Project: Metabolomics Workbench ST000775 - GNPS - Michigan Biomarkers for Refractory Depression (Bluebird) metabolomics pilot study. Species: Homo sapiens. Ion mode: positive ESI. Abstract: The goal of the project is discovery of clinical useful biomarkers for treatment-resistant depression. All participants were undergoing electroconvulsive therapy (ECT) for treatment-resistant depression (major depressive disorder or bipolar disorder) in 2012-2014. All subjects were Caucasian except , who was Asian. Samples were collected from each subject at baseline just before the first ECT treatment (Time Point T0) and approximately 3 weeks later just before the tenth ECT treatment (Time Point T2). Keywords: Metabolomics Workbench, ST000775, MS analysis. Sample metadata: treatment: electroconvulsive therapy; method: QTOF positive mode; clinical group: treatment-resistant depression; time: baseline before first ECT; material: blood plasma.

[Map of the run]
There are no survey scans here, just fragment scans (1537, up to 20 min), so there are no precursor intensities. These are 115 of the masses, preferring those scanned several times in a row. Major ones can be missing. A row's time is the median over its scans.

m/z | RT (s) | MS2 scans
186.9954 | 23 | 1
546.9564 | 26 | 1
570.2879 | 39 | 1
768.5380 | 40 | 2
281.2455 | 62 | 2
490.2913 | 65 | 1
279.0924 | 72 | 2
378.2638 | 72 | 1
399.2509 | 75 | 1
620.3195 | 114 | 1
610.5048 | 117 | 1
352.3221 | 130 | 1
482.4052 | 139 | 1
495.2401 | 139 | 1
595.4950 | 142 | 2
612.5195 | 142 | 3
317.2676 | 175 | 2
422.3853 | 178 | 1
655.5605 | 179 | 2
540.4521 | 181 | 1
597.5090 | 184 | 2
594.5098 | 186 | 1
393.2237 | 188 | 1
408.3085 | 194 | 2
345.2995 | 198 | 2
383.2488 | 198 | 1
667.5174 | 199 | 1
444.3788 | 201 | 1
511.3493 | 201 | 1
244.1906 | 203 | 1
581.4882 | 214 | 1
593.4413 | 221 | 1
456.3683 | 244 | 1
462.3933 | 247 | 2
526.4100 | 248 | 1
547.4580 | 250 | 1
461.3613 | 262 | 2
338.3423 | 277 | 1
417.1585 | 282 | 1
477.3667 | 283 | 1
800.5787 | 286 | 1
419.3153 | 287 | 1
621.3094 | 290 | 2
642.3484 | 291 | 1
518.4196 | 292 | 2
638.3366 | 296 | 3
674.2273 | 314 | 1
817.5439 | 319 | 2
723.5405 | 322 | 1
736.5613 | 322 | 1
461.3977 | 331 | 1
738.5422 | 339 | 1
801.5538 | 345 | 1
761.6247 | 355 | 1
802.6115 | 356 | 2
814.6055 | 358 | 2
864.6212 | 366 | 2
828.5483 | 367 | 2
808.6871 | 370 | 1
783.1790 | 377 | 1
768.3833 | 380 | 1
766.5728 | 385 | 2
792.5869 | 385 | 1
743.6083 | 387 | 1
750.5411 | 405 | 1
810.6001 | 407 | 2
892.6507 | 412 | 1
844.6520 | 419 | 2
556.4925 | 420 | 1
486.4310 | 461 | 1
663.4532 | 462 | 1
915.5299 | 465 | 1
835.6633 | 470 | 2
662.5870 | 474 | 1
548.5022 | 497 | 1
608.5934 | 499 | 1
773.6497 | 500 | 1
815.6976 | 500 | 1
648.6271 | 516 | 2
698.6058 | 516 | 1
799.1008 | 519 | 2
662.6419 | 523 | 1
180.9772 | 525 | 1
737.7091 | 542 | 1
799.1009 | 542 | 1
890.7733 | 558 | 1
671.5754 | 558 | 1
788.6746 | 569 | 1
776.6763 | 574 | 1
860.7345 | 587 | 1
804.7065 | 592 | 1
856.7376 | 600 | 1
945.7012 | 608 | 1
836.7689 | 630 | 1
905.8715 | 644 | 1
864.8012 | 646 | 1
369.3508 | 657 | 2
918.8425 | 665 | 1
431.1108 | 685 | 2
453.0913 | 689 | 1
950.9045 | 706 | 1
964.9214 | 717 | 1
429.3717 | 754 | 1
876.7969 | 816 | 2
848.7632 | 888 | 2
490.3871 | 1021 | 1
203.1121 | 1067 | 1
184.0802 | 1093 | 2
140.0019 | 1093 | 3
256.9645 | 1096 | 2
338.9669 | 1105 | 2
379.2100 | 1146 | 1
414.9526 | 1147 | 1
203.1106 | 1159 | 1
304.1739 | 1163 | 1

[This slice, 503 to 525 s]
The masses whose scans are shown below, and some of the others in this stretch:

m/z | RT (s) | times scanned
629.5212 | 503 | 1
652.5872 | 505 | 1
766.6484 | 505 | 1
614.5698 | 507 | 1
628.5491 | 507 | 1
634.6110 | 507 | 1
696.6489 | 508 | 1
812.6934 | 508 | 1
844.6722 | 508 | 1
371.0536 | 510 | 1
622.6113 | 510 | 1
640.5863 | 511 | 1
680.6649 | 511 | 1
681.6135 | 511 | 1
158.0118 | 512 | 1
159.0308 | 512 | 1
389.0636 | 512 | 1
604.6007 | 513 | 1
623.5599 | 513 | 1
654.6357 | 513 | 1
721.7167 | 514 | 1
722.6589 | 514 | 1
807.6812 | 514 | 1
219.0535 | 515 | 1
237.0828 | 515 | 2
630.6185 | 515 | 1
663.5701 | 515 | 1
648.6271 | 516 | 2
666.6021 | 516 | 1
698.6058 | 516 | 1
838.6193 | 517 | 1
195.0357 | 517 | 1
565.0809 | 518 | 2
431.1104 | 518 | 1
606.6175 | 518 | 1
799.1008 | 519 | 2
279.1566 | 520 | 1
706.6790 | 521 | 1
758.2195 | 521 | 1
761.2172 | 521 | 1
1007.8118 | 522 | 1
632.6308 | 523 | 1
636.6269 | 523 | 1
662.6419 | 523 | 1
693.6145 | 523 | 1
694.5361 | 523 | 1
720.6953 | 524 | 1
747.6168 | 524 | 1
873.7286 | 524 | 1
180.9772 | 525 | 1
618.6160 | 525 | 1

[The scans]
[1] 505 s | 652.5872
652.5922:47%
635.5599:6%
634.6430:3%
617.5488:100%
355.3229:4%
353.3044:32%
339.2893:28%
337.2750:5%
The fragments point to diacylglycerol: DG 18:1_19:1, C40H74O5, [M+NH4]+.
Annotated peaks: 652.5922: precursor; 635.5599: C40H75O5+ (loss of NH3); 617.5488: C40H73O4+ (loss of H2O + NH3); 353.3044: C22H41O3+; 339.2893: C21H39O3+; 337.2750: C21H37O3+

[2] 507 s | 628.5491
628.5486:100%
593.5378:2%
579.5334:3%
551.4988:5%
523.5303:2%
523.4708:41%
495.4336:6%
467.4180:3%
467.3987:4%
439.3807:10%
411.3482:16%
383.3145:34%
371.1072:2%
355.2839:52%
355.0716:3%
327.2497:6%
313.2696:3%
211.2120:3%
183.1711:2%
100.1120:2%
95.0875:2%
triacylglycerol; TG 34:0; C37H70O6; [M+NH4]+.
Annotated peaks: 628.5486: precursor; 523.4708: C33H63O4+; 439.3807: C27H51O4+; 411.3482: C25H47O4+; 383.3145: C23H43O4+; 355.2839: C21H39O4+

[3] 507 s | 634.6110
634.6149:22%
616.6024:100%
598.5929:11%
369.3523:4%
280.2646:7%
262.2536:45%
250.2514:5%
C41H80NO3+; most likely C41H79NO3 as [M+H]+. No structure assigned. Estimated probability 0.99.
Annotated peaks: 634.6149: precursor; 616.6024: C41H78NO2+ (loss of H2O); 598.5929: C41H76NO+ (loss of 2 H2O); 280.2646: C18H34NO+; 262.2536: C18H32N+

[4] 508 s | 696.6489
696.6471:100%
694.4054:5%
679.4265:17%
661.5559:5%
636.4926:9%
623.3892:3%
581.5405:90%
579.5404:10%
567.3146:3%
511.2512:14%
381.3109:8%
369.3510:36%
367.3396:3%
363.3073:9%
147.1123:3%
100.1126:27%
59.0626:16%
Formula candidates: C43H86NO5+, score 0.56. Under C43H86NO5+: peaks explained: 369.3510 C27H45+, 363.3073 C27H39+.

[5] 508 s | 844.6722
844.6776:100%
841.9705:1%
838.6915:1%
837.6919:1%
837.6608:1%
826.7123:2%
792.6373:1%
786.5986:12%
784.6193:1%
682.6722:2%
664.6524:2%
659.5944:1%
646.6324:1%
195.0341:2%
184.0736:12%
Level 3: PC 40:1 | C48H94NO8P | [M+H]+. Only the total of carbons and double bonds is known.
Annotated peaks: 844.6776: precursor; 786.5986: C44H85NO8P+ (loss of C4H10); 784.6193: C45H87NO7P+ (loss of C3H8O); 682.6722: C43H88NO4+; 184.0736: C5H15NO4P+

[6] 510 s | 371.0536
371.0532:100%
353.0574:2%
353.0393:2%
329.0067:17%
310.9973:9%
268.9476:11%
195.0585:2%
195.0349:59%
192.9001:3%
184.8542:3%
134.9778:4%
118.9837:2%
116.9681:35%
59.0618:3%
Likely metal adduct ion. Estimated probability 0.78.

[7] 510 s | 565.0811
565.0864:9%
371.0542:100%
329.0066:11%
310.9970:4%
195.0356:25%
Formula candidates: C27H22N2O8PS+, score 0.11.

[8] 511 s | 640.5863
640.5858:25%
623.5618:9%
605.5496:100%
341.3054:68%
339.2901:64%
Lipid: DG 18:0_18:1 (C39H74O5, [M+NH4]+). Chain lengths come from the fragments; sn-positions and double-bond positions are open.
Annotated peaks: 640.5858: precursor; 623.5618: C39H75O5+ (loss of NH3); 605.5496: C39H73O4+ (loss of H2O + NH3); 341.3054: C21H41O3+; 339.2901: C21H39O3+

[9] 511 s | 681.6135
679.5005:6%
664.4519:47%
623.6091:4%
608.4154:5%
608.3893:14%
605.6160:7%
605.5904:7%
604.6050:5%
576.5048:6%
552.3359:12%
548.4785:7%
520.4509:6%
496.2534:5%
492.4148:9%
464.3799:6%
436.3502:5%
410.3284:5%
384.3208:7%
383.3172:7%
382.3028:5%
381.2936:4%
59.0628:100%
Ion formula C41H81N2O5+; adduct and structure open. Another ion of the same compound would help confirm this.

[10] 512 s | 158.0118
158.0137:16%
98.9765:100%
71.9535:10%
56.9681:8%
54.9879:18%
Likely inorganic or metal-containing ion. Estimated probability 0.80.

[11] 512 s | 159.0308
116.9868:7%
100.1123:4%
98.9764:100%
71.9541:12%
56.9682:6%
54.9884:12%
Likely inorganic or metal-containing ion. Estimated probability 0.80.

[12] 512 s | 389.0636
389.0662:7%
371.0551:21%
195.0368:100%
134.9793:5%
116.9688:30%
The ion at 195.0368 would be the monomer if this is a proton-bound dimer. Neutral losses: H2O to 371.0551.

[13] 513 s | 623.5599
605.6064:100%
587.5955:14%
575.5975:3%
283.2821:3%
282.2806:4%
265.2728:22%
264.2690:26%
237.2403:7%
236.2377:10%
Appears at about the same time as scan 8, and the two masses fit one molecule, C39H74O5, as [M+NH4]+ there and [M+H]+ here. That would make the ion C39H75O5+.

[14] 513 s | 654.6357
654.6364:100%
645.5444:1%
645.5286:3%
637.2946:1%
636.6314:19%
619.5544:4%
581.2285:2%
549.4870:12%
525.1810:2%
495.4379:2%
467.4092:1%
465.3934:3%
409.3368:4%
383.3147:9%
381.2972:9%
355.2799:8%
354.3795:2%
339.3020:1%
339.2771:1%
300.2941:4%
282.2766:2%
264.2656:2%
Tentative composition C41H84NO4+. A better scan would help confirm this.

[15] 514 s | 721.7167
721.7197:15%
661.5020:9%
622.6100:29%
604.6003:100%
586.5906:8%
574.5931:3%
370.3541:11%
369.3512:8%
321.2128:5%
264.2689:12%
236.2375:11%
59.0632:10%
Formula candidates: C51H93O+, score 0.09; C46H93N2O3+, score 0.09.

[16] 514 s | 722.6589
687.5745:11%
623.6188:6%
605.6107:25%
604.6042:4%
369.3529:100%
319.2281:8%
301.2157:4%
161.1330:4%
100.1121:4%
Formula candidates: C45H88NO5+, score 0.24.

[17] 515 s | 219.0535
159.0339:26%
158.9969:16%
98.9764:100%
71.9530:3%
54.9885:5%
Likely metal adduct ion. Estimated probability 0.60.

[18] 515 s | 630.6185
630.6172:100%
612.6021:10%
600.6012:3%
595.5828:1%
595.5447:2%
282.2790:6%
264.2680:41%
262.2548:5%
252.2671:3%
The fragments point to ceramide: Cer 18:1;O2/24:1, C42H81NO3, [M+H-H2O]+.
Annotated peaks: 630.6172: precursor; 282.2790: C18H36NO+; 264.2680: C18H34N+; 262.2548: C18H32N+

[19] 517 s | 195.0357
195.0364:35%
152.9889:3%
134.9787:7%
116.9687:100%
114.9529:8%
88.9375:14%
Likely inorganic or metal-containing ion. Estimated probability 0.80.

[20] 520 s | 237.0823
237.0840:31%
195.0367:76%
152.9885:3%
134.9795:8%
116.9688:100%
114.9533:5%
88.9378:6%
Likely inorganic or metal-containing ion. Estimated probability 0.93.

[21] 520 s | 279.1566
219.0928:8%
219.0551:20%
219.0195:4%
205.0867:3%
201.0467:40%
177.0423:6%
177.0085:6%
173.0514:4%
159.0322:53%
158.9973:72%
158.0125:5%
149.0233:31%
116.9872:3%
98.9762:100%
Probably not a sample metabolite as such: calcium adduct ion, CaC10H27N2O4+. Estimated probability 0.73.

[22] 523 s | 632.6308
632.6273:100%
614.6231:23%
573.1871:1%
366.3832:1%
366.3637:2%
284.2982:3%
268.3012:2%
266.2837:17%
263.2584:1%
Neutral losses: H2O to 614.6231. Formula candidates: C42H82NO2+, score 0.94. Under C42H82NO2+: assigned ions: 614.6231 C42H80NO+, 268.3012 C18H38N+, 266.2837 C18H36N+.

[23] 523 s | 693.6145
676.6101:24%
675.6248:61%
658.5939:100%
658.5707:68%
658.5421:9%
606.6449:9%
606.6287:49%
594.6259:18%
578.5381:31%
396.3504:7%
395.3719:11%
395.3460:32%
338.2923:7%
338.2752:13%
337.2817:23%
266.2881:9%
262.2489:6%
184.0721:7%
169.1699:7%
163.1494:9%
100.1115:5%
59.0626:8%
Low-mass fragments fit 169.1699 C10H21N2+, 163.1494 C12H19+, 100.1115 C6H14N+.

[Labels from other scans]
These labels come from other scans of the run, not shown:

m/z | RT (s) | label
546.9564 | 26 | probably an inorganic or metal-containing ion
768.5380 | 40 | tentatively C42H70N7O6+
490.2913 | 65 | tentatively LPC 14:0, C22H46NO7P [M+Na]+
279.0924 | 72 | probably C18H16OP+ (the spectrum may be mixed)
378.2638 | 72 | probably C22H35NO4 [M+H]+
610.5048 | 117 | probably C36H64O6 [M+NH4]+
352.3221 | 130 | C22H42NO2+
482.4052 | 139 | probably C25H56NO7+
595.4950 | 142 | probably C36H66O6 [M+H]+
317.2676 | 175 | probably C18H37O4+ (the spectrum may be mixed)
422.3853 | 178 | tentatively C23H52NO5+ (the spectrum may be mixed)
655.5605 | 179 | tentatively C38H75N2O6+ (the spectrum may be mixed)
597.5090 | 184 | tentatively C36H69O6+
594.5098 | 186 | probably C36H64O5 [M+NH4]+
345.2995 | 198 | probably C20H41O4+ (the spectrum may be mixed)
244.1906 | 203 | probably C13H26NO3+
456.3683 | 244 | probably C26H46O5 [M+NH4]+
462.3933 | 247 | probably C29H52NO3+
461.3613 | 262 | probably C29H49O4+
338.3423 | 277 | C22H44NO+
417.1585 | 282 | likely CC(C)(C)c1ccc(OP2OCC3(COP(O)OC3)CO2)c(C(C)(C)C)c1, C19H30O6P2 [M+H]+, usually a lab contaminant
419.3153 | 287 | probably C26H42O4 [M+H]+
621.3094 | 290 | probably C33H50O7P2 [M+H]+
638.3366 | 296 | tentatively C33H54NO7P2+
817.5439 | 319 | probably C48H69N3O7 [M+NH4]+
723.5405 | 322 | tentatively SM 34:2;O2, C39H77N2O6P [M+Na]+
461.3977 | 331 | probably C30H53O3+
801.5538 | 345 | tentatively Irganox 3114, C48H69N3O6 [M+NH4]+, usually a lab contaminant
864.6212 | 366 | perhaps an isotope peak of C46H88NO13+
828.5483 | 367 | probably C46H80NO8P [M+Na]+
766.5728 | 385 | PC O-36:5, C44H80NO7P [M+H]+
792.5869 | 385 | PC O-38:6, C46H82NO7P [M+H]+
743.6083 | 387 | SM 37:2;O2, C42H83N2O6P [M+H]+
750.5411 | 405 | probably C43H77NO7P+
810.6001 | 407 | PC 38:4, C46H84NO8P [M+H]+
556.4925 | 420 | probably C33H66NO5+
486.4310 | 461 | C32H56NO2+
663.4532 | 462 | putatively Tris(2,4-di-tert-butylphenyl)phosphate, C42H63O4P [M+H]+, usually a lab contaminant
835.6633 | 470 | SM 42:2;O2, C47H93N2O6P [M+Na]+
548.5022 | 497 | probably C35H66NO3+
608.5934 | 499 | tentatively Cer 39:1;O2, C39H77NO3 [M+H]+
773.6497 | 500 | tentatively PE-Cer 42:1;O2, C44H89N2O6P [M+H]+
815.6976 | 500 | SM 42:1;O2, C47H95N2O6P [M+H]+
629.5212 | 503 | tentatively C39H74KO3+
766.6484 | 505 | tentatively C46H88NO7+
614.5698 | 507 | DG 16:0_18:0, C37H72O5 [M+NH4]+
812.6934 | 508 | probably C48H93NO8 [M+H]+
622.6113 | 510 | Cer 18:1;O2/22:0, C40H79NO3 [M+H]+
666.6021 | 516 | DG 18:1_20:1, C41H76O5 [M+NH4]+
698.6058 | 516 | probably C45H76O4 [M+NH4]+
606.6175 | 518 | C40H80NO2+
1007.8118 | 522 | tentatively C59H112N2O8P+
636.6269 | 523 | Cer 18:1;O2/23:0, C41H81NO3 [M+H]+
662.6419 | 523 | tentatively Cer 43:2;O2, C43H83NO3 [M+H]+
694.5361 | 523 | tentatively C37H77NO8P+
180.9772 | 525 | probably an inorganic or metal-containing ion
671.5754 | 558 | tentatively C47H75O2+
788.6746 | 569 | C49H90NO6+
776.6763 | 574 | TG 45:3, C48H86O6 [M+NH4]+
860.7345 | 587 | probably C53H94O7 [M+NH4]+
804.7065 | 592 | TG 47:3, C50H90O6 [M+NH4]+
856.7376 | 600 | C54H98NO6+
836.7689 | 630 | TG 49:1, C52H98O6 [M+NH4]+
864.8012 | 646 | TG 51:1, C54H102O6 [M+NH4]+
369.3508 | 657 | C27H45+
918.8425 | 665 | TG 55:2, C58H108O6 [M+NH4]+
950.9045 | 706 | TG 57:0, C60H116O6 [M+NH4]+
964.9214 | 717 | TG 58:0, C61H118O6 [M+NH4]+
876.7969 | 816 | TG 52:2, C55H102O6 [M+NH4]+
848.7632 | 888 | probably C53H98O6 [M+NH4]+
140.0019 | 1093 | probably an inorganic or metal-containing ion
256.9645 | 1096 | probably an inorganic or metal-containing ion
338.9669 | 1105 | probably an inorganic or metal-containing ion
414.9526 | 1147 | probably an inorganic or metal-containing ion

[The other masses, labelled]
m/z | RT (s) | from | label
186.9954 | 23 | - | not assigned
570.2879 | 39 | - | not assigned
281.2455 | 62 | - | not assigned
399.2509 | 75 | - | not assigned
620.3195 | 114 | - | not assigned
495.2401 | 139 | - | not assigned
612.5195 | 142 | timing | probably [M+NH4]+ of the molecule that gives 595.4950 (C36H66O6)
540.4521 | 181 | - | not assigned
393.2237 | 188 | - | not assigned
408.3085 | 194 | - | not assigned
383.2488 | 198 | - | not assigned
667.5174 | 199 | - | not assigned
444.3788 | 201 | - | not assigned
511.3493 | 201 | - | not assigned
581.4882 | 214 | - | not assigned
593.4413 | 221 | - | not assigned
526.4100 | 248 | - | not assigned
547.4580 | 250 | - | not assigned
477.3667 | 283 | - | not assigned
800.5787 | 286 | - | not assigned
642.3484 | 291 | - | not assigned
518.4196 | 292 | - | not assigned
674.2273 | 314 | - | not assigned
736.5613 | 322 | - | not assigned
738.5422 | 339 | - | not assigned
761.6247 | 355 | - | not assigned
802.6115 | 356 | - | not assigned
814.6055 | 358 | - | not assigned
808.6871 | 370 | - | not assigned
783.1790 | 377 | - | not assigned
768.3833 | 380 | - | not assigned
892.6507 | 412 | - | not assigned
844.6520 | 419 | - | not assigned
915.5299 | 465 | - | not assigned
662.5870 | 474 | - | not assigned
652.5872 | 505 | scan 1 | DG 18:1_19:1, C40H74O5 [M+NH4]+
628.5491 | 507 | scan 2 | TG 34:0, C37H70O6 [M+NH4]+
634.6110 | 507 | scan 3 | probably C41H79NO3 [M+H]+
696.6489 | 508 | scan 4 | not assigned
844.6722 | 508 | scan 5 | PC 40:1, C48H94NO8P [M+H]+
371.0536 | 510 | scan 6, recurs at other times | probably a metal adduct ion (perhaps background, or a peak's tail)
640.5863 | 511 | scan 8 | DG 18:0_18:1, C39H74O5 [M+NH4]+
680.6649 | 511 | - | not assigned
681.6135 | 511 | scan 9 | probably C41H81N2O5+
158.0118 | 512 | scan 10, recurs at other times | probably an inorganic or metal-containing ion (perhaps background, or a peak's tail)
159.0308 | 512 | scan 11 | probably an inorganic or metal-containing ion
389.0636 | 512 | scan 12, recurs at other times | not assigned (perhaps background, or a peak's tail)
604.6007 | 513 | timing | probably [M+H-H2O]+ of the molecule that gives 622.6113 (Cer 18:1;O2/22:0)
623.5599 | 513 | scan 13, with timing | probably [M+H]+ of the molecule that gives 640.5863 (DG 18:0_18:1)
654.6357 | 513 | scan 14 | tentatively C41H84NO4+
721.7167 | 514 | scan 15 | not assigned
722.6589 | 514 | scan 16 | not assigned
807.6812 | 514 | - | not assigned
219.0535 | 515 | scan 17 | probably a metal adduct ion
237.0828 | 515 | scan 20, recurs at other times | probably an inorganic or metal-containing ion (perhaps background, or a peak's tail)
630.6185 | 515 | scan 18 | Cer 18:1;O2/24:1, C42H81NO3 [M+H-H2O]+
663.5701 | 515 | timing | probably [M+H-H2O]+ of the molecule that gives 698.6058 (C45H76O4)
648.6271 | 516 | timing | probably [M+H]+ of the molecule that gives 630.6185 (Cer 18:1;O2/24:1)
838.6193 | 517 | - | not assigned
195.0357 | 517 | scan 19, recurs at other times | probably an inorganic or metal-containing ion (perhaps background, or a peak's tail)
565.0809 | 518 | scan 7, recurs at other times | not assigned (perhaps background, or a peak's tail)
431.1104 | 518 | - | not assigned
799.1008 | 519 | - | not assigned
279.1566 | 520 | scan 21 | probably a calcium adduct ion
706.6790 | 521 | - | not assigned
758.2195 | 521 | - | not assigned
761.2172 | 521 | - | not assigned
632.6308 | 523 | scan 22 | not assigned
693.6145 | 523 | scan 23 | not assigned
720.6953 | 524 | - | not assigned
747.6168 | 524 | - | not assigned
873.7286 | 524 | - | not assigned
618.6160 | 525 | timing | probably [M+H-H2O]+ of the molecule that gives 636.6269 (Cer 18:1;O2/23:0)
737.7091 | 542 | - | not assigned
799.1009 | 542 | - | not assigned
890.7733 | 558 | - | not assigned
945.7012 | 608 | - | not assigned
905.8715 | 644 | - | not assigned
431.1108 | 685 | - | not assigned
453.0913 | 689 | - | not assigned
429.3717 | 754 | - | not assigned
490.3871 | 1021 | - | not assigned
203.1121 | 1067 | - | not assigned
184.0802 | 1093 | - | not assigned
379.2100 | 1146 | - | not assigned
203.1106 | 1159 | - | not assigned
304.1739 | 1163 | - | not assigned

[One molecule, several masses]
- At 142 s, 2 masses probably come from one molecule, C36H66O6: 595.4950 [M+H]+ and 612.5195 [M+NH4]+.
- At 510 s, 2 masses probably come from one molecule, Cer 18:1;O2/22:0 (C40H79NO3): 622.6113 [M+H]+ and 604.6007 [M+H-H2O]+.
- At 511 s, 2 masses probably come from one molecule, DG 18:0_18:1 (C39H74O5): 640.5863 [M+NH4]+ and 623.5599 [M+H]+.
- At 515 s, 2 masses probably come from one molecule, Cer 18:1;O2/24:1 (C42H81NO3): 630.6185 [M+H-H2O]+ and 648.6271 [M+H]+.
- At 516 s, 2 masses probably come from one molecule, C45H76O4: 698.6058 [M+NH4]+ and 663.5701 [M+H-H2O]+.
- At 523 s, 2 masses probably come from one molecule, Cer 18:1;O2/23:0 (C41H81NO3): 636.6269 [M+H]+ and 618.6160 [M+H-H2O]+.